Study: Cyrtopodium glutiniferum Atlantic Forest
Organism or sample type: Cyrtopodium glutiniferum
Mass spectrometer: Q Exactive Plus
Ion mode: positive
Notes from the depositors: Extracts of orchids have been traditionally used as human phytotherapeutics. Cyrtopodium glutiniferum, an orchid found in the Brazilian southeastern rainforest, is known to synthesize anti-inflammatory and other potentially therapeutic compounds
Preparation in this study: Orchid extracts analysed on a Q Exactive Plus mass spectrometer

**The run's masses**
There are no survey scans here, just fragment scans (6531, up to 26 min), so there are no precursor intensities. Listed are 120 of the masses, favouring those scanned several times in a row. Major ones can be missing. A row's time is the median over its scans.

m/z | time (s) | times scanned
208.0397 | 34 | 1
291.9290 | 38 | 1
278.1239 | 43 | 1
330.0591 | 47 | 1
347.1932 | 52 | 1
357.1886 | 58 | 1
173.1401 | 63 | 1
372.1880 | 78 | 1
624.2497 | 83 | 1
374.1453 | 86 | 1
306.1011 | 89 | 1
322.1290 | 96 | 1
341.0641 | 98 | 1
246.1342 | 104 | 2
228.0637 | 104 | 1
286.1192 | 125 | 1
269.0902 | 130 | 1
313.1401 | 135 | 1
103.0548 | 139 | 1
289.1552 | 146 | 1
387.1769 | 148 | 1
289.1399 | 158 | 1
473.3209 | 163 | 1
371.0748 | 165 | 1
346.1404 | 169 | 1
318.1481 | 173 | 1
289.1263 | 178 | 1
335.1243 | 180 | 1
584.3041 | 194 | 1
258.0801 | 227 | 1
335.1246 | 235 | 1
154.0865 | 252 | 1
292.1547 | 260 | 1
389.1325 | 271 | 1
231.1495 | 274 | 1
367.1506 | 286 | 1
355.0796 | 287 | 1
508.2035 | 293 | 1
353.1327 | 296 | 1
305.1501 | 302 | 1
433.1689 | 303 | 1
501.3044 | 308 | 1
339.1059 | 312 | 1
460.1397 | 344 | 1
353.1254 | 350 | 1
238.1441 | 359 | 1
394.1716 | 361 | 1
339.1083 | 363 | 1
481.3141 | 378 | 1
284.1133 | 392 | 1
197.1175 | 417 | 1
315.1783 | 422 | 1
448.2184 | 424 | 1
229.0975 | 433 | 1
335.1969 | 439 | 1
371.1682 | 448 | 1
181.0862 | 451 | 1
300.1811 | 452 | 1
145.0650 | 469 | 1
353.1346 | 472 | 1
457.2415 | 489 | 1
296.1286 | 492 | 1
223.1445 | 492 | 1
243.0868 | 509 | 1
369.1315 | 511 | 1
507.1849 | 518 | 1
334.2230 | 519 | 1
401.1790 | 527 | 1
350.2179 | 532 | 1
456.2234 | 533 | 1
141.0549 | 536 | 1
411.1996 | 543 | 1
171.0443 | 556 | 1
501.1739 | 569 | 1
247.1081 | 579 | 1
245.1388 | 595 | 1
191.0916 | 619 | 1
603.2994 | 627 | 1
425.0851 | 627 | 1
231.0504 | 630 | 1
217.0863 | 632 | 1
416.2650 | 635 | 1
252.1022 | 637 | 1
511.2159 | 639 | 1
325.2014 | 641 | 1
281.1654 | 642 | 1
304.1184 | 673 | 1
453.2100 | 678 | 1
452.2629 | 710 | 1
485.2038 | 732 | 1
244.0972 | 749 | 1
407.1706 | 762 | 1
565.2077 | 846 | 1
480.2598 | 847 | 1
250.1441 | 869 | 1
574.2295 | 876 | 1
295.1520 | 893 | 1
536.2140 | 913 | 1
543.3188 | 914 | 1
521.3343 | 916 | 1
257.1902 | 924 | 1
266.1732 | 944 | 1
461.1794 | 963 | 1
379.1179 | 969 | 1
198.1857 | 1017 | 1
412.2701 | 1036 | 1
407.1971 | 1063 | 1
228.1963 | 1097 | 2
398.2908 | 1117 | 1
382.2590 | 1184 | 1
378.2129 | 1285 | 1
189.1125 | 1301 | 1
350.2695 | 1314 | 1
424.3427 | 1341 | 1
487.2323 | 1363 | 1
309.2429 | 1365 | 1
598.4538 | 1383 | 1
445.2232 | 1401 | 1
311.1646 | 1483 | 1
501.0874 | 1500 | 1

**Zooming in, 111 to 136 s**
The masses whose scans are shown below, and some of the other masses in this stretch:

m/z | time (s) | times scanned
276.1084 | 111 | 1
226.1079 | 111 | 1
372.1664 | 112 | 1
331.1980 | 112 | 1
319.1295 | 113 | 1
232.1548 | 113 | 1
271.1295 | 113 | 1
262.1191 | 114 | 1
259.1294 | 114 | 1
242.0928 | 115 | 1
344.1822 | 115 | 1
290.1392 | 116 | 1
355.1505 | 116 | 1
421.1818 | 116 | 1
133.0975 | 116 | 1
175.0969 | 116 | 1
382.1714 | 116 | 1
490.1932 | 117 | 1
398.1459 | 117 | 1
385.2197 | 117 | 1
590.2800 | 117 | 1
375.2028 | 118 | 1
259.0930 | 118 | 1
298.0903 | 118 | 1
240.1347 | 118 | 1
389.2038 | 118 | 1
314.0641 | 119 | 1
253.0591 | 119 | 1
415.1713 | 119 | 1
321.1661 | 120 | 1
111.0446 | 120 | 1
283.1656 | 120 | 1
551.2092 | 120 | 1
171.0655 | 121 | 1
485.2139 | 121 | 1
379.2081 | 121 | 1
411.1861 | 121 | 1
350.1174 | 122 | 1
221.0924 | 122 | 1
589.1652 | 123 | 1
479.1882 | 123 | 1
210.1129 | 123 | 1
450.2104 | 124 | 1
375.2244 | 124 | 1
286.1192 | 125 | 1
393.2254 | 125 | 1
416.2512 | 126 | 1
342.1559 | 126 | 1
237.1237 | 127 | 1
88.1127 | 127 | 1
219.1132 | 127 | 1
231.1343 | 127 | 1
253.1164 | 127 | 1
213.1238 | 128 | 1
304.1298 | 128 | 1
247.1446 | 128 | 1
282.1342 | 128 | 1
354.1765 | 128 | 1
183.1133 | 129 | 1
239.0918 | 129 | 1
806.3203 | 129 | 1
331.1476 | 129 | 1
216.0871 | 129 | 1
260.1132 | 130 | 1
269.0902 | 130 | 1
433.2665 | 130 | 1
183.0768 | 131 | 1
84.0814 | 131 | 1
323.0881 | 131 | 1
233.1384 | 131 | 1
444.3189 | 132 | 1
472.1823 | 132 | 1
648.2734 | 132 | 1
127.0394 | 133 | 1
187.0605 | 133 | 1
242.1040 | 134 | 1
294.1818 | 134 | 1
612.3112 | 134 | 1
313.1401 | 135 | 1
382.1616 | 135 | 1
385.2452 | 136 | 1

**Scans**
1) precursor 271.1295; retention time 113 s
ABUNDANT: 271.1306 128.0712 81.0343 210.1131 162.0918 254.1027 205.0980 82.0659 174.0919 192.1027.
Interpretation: The ion is C12H19N2O5+.
Fragment ions: m/z 81.0343 C5H5O+; m/z 82.0659 C5H8N+; m/z 128.0712 C6H10NO2+; m/z 162.0918 C10H12NO+; m/z 174.0919 C11H12NO+; m/z 192.1027 C11H14NO2+; m/z 205.0980 C11H13N2O2+; m/z 210.1131 C11H16NO3+; m/z 254.1027 C12H16NO5+; m/z 271.1306 precursor

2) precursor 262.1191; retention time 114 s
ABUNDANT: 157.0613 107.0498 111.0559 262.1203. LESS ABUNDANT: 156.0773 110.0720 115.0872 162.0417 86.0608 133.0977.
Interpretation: Likely formula C13H15N3O3 ([M+H]+, ion C13H16N3O3+).
Structure candidates for C13H15N3O3 [M+H]+, most likely first: O=C(O)C(Cc1cnc[nH]1)NCc1ccc(O)cc1 (10%); something else (90%)
Fragment ions: m/z 86.0608 C4H8NO+; m/z 107.0498 C7H7O+; m/z 110.0720 C5H8N3+; m/z 111.0559 C5H7N2O+; m/z 115.0872 C5H11N2O+; m/z 156.0773 C6H10N3O2+; m/z 157.0613 C6H9N2O3+; m/z 262.1203 precursor

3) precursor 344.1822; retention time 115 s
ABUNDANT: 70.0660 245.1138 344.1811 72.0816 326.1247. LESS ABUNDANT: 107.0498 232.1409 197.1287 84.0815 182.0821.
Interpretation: Likely formula C15H25N3O6 ([M+H]+, ion C15H26N3O6+).
Structure candidates for C15H25N3O6 [M+H]+, most likely first: Val-Pro-Glu, CC(C)C(N)C(=O)N1CCCC1C(=O)NC(CCC(=O)O)C(=O)O (53%); something else (47%)
Fragment ions: m/z 70.0660 C4H8N+; m/z 72.0816 C4H10N+; m/z 84.0815 C5H10N+; m/z 107.0498 C7H7O+; m/z 182.0821 C9H12NO3+; m/z 197.1287 C10H17N2O2+; m/z 245.1138 C10H17N2O5+; m/z 344.1811 precursor

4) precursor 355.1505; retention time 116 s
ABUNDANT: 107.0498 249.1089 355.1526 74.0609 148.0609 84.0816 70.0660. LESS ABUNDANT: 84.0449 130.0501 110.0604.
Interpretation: Likely formula C16H22N2O7 ([M+H]+, ion C16H23N2O7+).
Fragment ions: m/z 70.0660 C4H8N+; m/z 74.0609 C3H8NO+; m/z 84.0449 C4H6NO+; m/z 84.0816 C5H10N+; m/z 107.0498 C7H7O+; m/z 110.0604 C6H8NO+; m/z 130.0501 C5H8NO3+; m/z 148.0609 C5H10NO4+; m/z 249.1089 C9H17N2O6+; m/z 355.1526 precursor

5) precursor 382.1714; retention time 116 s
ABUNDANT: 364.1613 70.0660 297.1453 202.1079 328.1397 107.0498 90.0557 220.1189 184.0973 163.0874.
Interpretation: Likely formula C15H27NO10 ([M+H]+, ion C15H28NO10+).
Fragment ions: m/z 70.0660 C4H8N+; m/z 90.0557 C3H8NO2+; m/z 107.0498 C7H7O+; m/z 184.0973 C9H14NO3+; m/z 202.1079 C9H16NO4+; m/z 220.1189 C9H18NO5+; m/z 364.1613 C15H26NO9+

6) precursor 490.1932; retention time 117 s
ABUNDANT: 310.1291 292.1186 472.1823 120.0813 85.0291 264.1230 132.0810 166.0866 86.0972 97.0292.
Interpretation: Likely formula C21H31NO12 ([M+H]+, ion C21H32NO12+).
Structure candidates for C21H31NO12 [M+H]+, most likely first: O=C(O)C(Cc1ccccc1)NCC1(O)OCC(O)C(OC2OC(CO)C(O)C(O)C2O)C1O (19%); O=C(O)C(Cc1ccccc1)NCC1(O)OC(CO)C(OC2OC(CO)C(O)C(O)C2O)C1O (in silico) (5%); something else (76%)
Fragment ions: m/z 85.0291 C4H5O2+; m/z 86.0972 C5H12N+; m/z 97.0292 C5H5O2+; m/z 120.0813 C8H10N+; m/z 132.0810 C9H10N+; m/z 166.0866 C9H12NO2+; m/z 292.1186 C15H18NO5+; m/z 310.1291 C15H20NO6+

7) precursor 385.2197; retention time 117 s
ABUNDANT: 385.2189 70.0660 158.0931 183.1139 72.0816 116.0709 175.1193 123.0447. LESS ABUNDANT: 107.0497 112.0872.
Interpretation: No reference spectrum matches. No confident formula. Low-mass fragments fit 158.0931 C6H12N3O2+, 123.0447 C7H7O2+, 116.0709 C5H10NO2+, 112.0872 C5H10N3+, 107.0497 C7H7O+, 72.0816 C4H10N+.

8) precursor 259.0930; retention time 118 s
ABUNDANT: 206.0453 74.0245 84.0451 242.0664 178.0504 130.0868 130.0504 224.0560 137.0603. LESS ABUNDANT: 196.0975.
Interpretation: The ion is C10H15N2O6+.
Fragment ions: m/z 74.0245 C2H4NO2+; m/z 84.0451 C4H6NO+; m/z 130.0504 C5H8NO3+; m/z 130.0868 C6H12NO2+; m/z 137.0603 C8H9O2+; m/z 178.0504 C9H8NO3+; m/z 206.0453 C10H8NO4+; m/z 224.0560 C10H10NO5+; m/z 242.0664 C10H12NO6+

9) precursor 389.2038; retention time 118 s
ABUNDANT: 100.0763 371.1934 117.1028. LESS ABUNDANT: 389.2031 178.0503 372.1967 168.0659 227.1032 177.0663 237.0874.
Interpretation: Likely formula C16H28N4O7 ([M+H]+, ion C16H29N4O7+).
Structure candidates for C16H28N4O7 [M+H]+, most likely first: CC(=O)NCCCNC(=O)CC(O)(CC(=O)NCCCNC(C)=O)C(=O)O (in silico) (21%); something else (79%)
Fragment ions: m/z 100.0763 C5H10NO+; m/z 117.1028 C5H13N2O+; m/z 168.0659 C8H10NO3+; m/z 177.0663 C9H9N2O2+; m/z 178.0503 C9H8NO3+; m/z 227.1032 C10H15N2O4+; m/z 371.1934 C16H27N4O6+; m/z 389.2031 precursor

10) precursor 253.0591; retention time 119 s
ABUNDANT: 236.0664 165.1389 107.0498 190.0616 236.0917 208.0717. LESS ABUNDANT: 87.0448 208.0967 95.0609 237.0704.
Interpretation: Tentative composition C9H14KN2O4+. Another ion of the same compound would help confirm this.

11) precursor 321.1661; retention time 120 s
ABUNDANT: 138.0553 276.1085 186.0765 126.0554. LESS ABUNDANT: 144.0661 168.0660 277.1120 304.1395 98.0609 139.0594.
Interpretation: The ion is C13H25N2O7+. Class: Organooxygen compounds.
Fragment ions: m/z 98.0609 C5H8NO+; m/z 126.0554 C6H8NO2+; m/z 138.0553 C7H8NO2+; m/z 144.0661 C6H10NO3+; m/z 168.0660 C8H10NO3+; m/z 186.0765 C8H12NO4+; m/z 276.1085 C11H18NO7+

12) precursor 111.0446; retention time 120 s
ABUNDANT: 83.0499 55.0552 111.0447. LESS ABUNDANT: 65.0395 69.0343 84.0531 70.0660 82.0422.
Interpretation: The ion is C6H7O2+.
Fragment ions: m/z 55.0552 C4H7+; m/z 65.0395 C5H5+; m/z 69.0343 C4H5O+; m/z 83.0499 C5H7O+; m/z 111.0447 precursor

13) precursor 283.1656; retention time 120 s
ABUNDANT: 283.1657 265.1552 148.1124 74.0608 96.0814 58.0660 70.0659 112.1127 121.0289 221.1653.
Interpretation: Tentative composition C14H23N2O4+.
Fragment ions: m/z 58.0660 C3H8N+; m/z 70.0659 C4H8N+; m/z 74.0608 C3H8NO+; m/z 96.0814 C6H10N+; m/z 112.1127 C7H14N+; m/z 121.0289 C7H5O2+; m/z 148.1124 C10H14N+; m/z 221.1653 C13H21N2O+; m/z 265.1552 C14H21N2O3+; m/z 283.1657 precursor

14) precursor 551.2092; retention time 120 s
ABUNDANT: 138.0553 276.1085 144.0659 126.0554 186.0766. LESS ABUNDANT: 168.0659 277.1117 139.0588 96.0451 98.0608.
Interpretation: The ion is C22H35N2O14+.
Fragment ions: m/z 96.0451 C5H6NO+; m/z 98.0608 C5H8NO+; m/z 126.0554 C6H8NO2+; m/z 138.0553 C7H8NO2+; m/z 144.0659 C6H10NO3+; m/z 168.0659 C8H10NO3+; m/z 186.0766 C8H12NO4+; m/z 276.1085 C11H18NO7+

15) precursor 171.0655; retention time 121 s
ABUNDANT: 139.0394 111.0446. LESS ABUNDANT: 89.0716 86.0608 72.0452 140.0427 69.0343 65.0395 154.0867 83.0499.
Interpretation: Likely formula C8H10O4 ([M+H]+, ion C8H11O4+).
Fragment ions: m/z 65.0395 C5H5+; m/z 69.0343 C4H5O+; m/z 83.0499 C5H7O+; m/z 111.0446 C6H7O2+; m/z 139.0394 C7H7O3+

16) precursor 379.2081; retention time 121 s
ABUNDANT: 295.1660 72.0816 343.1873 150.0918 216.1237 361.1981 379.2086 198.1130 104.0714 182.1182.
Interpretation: Likely formula C16H30N2O8 ([M+H]+, ion C16H31N2O8+). Class: Carboxylic acids and derivatives.
Structure candidates for C16H30N2O8 [M+H]+, most likely first: CC(C)C(NC(=O)C(NCC(=O)C(O)C(O)C(O)CO)C(C)C)C(=O)O (in silico) (12%); CC(C)C(NC(=O)C(NCC1(O)OC(CO)C(O)C1O)C(C)C)C(=O)O (in silico) (4%); something else (84%)
Fragment ions: m/z 72.0816 C4H10N+; m/z 104.0714 C4H10NO2+; m/z 150.0918 C9H12NO+; m/z 182.1182 C10H16NO2+; m/z 198.1130 C10H16NO3+; m/z 216.1237 C10H18NO4+; m/z 295.1660 C15H23N2O4+; m/z 343.1873 C16H27N2O6+; m/z 361.1981 C16H29N2O7+; m/z 379.2086 precursor

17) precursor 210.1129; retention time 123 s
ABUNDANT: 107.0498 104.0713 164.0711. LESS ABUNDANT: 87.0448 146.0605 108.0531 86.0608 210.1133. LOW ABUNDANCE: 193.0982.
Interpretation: The ion is C11H16NO3+.
Fragment ions: m/z 86.0608 C4H8NO+; m/z 87.0448 C4H7O2+; m/z 104.0713 C4H10NO2+; m/z 107.0498 C7H7O+; m/z 146.0605 C9H8NO+; m/z 164.0711 C9H10NO2+; m/z 210.1133 precursor

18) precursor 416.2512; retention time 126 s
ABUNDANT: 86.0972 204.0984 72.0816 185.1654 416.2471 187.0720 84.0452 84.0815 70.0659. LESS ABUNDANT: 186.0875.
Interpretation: Likely formula C18H33N5O6 ([M+H]+, ion C18H34N5O6+). Class: Polypeptides.
Fragment ions: m/z 70.0659 C4H8N+; m/z 72.0816 C4H10N+; m/z 84.0452 C4H6NO+; m/z 84.0815 C5H10N+; m/z 86.0972 C5H12N+; m/z 185.1654 C10H21N2O+; m/z 186.0875 C7H12N3O3+; m/z 187.0720 C7H11N2O4+; m/z 204.0984 C7H14N3O4+

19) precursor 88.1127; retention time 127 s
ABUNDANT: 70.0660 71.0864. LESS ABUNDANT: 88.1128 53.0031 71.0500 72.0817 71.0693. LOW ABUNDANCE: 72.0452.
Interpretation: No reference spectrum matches. No confident formula. Losses from the precursor: NH3 to 71.0864.

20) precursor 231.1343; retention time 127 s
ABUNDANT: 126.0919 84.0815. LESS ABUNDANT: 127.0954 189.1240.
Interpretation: Likely N,N'-Diacetyl-lysine, CC(=O)NCCCCC(NC(C)=O)C(=O)O (C10H18N2O4, [M+H]+). Class: Carboxylic acids and derivatives.
Structure candidates for C10H18N2O4 [M+H]+, most likely first: N,N'-Diacetyl-lysine, CC(=O)NCCCCC(NC(C)=O)C(=O)O (77%); something else (23%)
Fragment ions: m/z 84.0815 C5H10N+; m/z 126.0919 C7H12NO+; m/z 189.1240 C8H17N2O3+

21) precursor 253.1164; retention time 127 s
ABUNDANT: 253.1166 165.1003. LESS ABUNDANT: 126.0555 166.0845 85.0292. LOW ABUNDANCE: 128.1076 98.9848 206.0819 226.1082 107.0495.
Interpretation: Appears at about the same time as scan 20, and together they fit one molecule, C10H18N2O4, as [M+H]+ there and [M+Na]+ here. [M+Na]+ of C10H18N2O4; best candidate, uncertain: N,N'-Diacetyl-lysine, CC(=O)NCCCCC(NC(C)=O)C(=O)O. Class: Carboxylic acids and derivatives.
Structure candidates for C10H18N2O4 [M+Na]+, most likely first: N,N'-Diacetyl-lysine, CC(=O)NCCCCC(NC(C)=O)C(=O)O (58%); something else (42%)
Fragment ions: m/z 85.0292 C4H5O2+; m/z 107.0495 C7H7O+; m/z 126.0555 C6H8NO2+; m/z 128.1076 C7H14NO+; m/z 165.1003 C7H14N2NaO+; m/z 166.0845 C7H13NNaO2+; m/z 253.1166 precursor

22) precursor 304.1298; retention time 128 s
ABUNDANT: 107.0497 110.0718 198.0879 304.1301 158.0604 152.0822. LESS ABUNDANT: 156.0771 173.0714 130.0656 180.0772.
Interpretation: Likely formula C15H17N3O4 ([M+H]+, ion C15H18N3O4+). Class: Carboxylic acids and derivatives.
Fragment ions: m/z 107.0497 C7H7O+; m/z 110.0718 C5H8N3+; m/z 130.0656 C9H8N+; m/z 152.0822 C7H10N3O+; m/z 156.0771 C6H10N3O2+; m/z 158.0604 C10H8NO+; m/z 173.0714 C10H9N2O+; m/z 180.0772 C8H10N3O2+; m/z 198.0879 C8H12N3O3+; m/z 304.1301 precursor

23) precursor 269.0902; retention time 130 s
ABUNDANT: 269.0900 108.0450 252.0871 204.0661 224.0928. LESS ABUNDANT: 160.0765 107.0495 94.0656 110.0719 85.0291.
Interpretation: Comes out with scan 20, and together they fit one molecule, C10H18N2O4, as [M+H]+ there and [M+K]+ here. [M+K]+ of C10H18N2O4; best candidate, uncertain: N,N'-Diacetyl-lysine, CC(=O)NCCCCC(NC(C)=O)C(=O)O. Class: Carboxylic acids and derivatives. Another ion of the same compound would help confirm this.
Fragment ions: m/z 85.0291 C4H5O2+; m/z 94.0656 C6H8N+; m/z 107.0495 C7H7O+; m/z 108.0450 C6H6NO+; m/z 160.0765 C10H10NO+; m/z 204.0661 C9H13KN2O+•; m/z 269.0900 precursor

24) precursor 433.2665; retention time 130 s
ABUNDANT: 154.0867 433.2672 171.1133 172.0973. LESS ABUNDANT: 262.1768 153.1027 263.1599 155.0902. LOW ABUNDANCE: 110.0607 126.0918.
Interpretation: Tentative composition C19H37N4O7+.
Fragment ions: m/z 110.0607 C6H8NO+; m/z 126.0918 C7H12NO+; m/z 153.1027 C8H13N2O+; m/z 154.0867 C8H12NO2+; m/z 171.1133 C8H15N2O2+; m/z 172.0973 C8H14NO3+; m/z 262.1768 C11H24N3O4+; m/z 433.2672 precursor

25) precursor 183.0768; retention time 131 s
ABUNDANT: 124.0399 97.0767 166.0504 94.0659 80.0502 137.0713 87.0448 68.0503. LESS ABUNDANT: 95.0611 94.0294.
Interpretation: Likely formula C8H10N2O3 ([M+H]+, ion C8H11N2O3+).
Fragment ions: m/z 68.0503 C4H6N+; m/z 80.0502 C5H6N+; m/z 87.0448 C4H7O2+; m/z 94.0294 C5H4NO+; m/z 94.0659 C6H8N+; m/z 95.0611 C5H7N2+; m/z 97.0767 C5H9N2+; m/z 124.0399 C6H6NO2+; m/z 137.0713 C7H9N2O+; m/z 166.0504 C8H8NO3+

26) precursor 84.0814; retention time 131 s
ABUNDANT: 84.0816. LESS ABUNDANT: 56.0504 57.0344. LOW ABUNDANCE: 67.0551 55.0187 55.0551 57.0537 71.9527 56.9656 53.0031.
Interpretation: Likely formula C5H9N ([M+H]+, ion C5H10N+).
Structure candidates for C5H9N [M+H]+, most likely first: Pentanenitrile, CCCCC#N (17%); 2-methyl-3-methylideneazetidine, C=C1CNC1C (4%); something else (79%)
Fragment ions: m/z 55.0551 C4H7+; m/z 56.0504 C3H6N+; m/z 67.0551 C5H7+; m/z 84.0816 precursor

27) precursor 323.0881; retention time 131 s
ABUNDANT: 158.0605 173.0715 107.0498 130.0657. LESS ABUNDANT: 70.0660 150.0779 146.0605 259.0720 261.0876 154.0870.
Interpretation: Tentative composition C14H15N2O7+.
Fragment ions: m/z 70.0660 C4H8N+; m/z 107.0498 C7H7O+; m/z 130.0657 C9H8N+; m/z 146.0605 C9H8NO+; m/z 154.0870 C8H12NO2+; m/z 158.0605 C10H8NO+; m/z 173.0715 C10H9N2O+; m/z 259.0720 C13H11N2O4+; m/z 261.0876 C13H13N2O4+

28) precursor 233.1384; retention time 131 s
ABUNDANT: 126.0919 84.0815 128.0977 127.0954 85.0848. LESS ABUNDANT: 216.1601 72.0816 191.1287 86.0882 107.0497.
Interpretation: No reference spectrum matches. No confident formula. Low-mass fragments fit 126.0919 C7H12NO+, 84.0815 C5H10N+.

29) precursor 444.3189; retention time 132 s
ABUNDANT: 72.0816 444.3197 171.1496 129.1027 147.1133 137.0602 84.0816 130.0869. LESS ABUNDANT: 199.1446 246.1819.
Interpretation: Likely formula C21H41N5O5 ([M+H]+, ion C21H42N5O5+). Class: Polypeptides.
Structure candidates for C21H41N5O5 [M+H]+, most likely first: CC(C)C(N)C(=O)NC(C(=O)NC(C(=O)NC(CCCCN)C(=O)O)C(C)C)C(C)C (in silico) (10%); something else (90%)
Fragment ions: m/z 72.0816 C4H10N+; m/z 84.0816 C5H10N+; m/z 129.1027 C6H13N2O+; m/z 130.0869 C6H12NO2+; m/z 137.0602 C8H9O2+; m/z 147.1133 C6H15N2O2+; m/z 171.1496 C9H19N2O+; m/z 199.1446 C10H19N2O2+; m/z 246.1819 C11H24N3O3+; m/z 444.3197 precursor

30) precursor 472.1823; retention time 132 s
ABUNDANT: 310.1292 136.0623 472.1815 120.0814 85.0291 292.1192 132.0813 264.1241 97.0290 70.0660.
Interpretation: The ion is C21H30NO11+.
Fragment ions: m/z 70.0660 C4H8N+; m/z 85.0291 C4H5O2+; m/z 97.0290 C5H5O2+; m/z 120.0814 C8H10N+; m/z 132.0813 C9H10N+; m/z 264.1241 C14H18NO4+; m/z 292.1192 C15H18NO5+; m/z 310.1292 C15H20NO6+; m/z 472.1815 precursor

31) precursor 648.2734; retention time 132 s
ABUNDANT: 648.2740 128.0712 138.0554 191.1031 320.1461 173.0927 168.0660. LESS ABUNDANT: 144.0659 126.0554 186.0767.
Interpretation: Likely formula C26H41N5O14 ([M+H]+, ion C26H42N5O14+).
Structure candidates, most likely first: CC(=O)NC1C2OCC(O2)C(O)C1OC(C)C(=O)NC(C)C(=O)NC(CCC(=O)NC(CCCC(N)C(=O)O)C(=O)O)C(=O)O as [M+H]+ (21%); CC(=O)NC1C(O)OC(CO)C(O)C1OC(C)C(=O)NC(C)C(=O)NC(CCC(=O)NC(CCCC(N)C(=O)O)C(=O)O)C(=O)O as [M+H-H2O]+ (13%); something else (66%)
Fragment ions: m/z 126.0554 C6H8NO2+; m/z 128.0712 C6H10NO2+; m/z 138.0554 C7H8NO2+; m/z 144.0659 C6H10NO3+; m/z 168.0660 C8H10NO3+; m/z 173.0927 C7H13N2O3+; m/z 186.0767 C8H12NO4+; m/z 191.1031 C7H15N2O4+; m/z 320.1461 C12H22N3O7+; m/z 648.2740 precursor

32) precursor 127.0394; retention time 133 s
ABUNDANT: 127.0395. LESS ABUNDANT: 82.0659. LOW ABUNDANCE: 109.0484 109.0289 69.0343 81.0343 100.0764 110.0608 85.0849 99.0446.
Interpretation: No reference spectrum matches. No confident formula. Losses from the precursor: H2O to 109.0289, CO to 99.0446, CH2O2 to 81.0343. Low-mass fragments fit 109.0289 C6H5O2+, 99.0446 C5H7O2+, 81.0343 C5H5O+, 69.0343 C4H5O+.

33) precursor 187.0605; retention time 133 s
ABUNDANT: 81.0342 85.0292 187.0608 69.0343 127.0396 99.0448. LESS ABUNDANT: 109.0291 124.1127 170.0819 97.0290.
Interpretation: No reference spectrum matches. No confident formula. Losses from the precursor: C2H4O2 to 127.0396. Low-mass fragments fit 127.0396 C6H7O3+, 109.0291 C6H5O2+, 99.0448 C5H7O2+, 97.0290 C5H5O2+, 85.0292 C4H5O2+, 81.0342 C5H5O+.

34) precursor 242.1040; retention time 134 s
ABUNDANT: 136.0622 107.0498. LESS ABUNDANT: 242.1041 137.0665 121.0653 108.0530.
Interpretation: Likely formula C12H11N5O ([M+H]+, ion C12H12N5O+). Class: Imidazopyrimidines.
Fragment ions: m/z 107.0498 C7H7O+; m/z 121.0653 C8H9O+; m/z 136.0622 C5H6N5+; m/z 242.1041 precursor

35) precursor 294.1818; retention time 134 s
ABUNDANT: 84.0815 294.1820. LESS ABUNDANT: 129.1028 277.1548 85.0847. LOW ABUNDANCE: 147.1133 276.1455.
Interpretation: Tentatively Lysylphenylalanine, NCCCCC(N)C(=O)NC(Cc1ccccc1)C(=O)O or a related isomer (C15H23N3O3, [M+H]+). Class: Carboxylic acids and derivatives.
Fragment ions: m/z 84.0815 C5H10N+; m/z 129.1028 C6H13N2O+; m/z 147.1133 C6H15N2O2+; m/z 294.1820 precursor

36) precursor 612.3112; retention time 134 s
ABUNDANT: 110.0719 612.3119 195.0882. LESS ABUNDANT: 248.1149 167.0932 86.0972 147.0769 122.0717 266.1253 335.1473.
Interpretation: Likely formula C25H41N9O9 ([M+H]+, ion C25H42N9O9+). Class: Polypeptides.
Fragment ions: m/z 86.0972 C5H12N+; m/z 110.0719 C5H8N3+; m/z 122.0717 C6H8N3+; m/z 147.0769 C5H11N2O3+; m/z 612.3119 precursor

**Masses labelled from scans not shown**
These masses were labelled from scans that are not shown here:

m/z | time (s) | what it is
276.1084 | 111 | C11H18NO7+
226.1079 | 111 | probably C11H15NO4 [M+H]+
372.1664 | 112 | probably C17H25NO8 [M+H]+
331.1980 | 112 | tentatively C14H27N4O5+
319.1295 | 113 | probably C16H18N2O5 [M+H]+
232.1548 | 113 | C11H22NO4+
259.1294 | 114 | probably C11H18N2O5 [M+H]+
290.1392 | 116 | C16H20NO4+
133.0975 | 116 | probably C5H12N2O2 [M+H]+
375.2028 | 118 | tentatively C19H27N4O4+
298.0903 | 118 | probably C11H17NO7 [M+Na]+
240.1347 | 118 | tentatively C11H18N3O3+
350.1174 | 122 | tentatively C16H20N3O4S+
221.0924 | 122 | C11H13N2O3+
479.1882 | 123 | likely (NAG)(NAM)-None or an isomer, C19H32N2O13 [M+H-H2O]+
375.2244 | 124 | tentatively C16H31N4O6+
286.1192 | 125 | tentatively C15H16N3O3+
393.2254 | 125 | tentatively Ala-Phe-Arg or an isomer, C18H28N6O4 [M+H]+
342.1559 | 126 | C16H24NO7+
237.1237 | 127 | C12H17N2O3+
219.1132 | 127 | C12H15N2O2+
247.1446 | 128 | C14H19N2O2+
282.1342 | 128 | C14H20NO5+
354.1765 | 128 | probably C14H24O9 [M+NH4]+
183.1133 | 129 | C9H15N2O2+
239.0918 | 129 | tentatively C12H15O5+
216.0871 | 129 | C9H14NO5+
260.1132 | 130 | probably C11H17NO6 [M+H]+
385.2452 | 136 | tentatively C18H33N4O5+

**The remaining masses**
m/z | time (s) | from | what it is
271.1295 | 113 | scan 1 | C12H19N2O5+
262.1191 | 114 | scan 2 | probably C13H15N3O3 [M+H]+
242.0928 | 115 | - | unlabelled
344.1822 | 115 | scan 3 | probably C15H25N3O6 [M+H]+
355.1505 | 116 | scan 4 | probably C16H22N2O7 [M+H]+
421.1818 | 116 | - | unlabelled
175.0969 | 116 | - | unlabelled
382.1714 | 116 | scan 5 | probably C15H27NO10 [M+H]+
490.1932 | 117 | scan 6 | probably C21H31NO12 [M+H]+
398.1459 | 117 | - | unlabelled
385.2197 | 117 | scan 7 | unlabelled
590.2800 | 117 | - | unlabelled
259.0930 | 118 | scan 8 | C10H15N2O6+
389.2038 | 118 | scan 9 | probably C16H28N4O7 [M+H]+
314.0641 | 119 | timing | probably [M+K]+ of the molecule that gives 298.0903 (C11H17NO7)
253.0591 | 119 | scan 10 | tentatively C9H14KN2O4+
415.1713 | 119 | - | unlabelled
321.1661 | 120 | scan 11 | C13H25N2O7+
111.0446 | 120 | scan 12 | C6H7O2+
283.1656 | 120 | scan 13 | tentatively C14H23N2O4+
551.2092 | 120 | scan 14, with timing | probably [2M+H]+ of the molecule that gives 298.0903 (C11H17NO7)
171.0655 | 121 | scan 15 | probably C8H10O4 [M+H]+
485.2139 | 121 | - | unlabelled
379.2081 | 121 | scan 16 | probably C16H30N2O8 [M+H]+
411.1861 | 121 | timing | probably [M+Na]+ of the molecule that gives 389.2038 (C16H28N4O7)
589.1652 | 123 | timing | probably [2M+K]+ of the molecule that gives 298.0903 (C11H17NO7)
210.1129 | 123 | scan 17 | C11H16NO3+
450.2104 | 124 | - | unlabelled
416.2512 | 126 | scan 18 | probably C18H33N5O6 [M+H]+
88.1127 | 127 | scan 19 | unlabelled
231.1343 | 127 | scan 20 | likely N,N'-Diacetyl-lysine, C10H18N2O4 [M+H]+
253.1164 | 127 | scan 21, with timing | probably [M+Na]+ of the molecule that gives 231.1343 (likely N,N'-Diacetyl-lysine)
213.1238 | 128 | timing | probably [M+H-H2O]+ of the molecule that gives 231.1343 (likely N,N'-Diacetyl-lysine)
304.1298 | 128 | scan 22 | probably C15H17N3O4 [M+H]+
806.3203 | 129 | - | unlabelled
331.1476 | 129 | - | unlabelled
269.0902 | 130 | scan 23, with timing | probably [M+K]+ of the molecule that gives 231.1343 (likely N,N'-Diacetyl-lysine)
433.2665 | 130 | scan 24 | tentatively C19H37N4O7+
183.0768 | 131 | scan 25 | probably C8H10N2O3 [M+H]+
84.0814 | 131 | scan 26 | probably C5H9N [M+H]+
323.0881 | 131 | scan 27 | tentatively C14H15N2O7+
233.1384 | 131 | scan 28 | unlabelled
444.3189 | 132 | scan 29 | probably C21H41N5O5 [M+H]+
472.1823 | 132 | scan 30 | C21H30NO11+
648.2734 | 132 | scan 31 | probably C26H41N5O14 [M+H]+
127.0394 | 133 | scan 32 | unlabelled
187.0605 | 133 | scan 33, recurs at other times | unlabelled (perhaps background, or a peak's tail)
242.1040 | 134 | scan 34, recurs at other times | probably C12H11N5O [M+H]+ (perhaps background, or a peak's tail)
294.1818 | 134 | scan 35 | tentatively Lysylphenylalanine or an isomer, C15H23N3O3 [M+H]+
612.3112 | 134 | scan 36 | probably C25H41N9O9 [M+H]+
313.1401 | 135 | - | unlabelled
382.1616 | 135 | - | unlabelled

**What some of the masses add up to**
- At 118 s, 4 masses probably come from one molecule, C11H17NO7: 298.0903 [M+Na]+, 314.0641 [M+K]+, 551.2092 [2M+H]+ and 589.1652 [2M+K]+.
- At 118 s, 2 masses probably come from one molecule, C16H28N4O7: 389.2038 [M+H]+ and 411.1861 [M+Na]+.
- At 127 s, 4 masses probably come from one molecule, likely N,N'-Diacetyl-lysine (C10H18N2O4): 231.1343 [M+H]+, 253.1164 [M+Na]+, 269.0902 [M+K]+ and 213.1238 [M+H-H2O]+.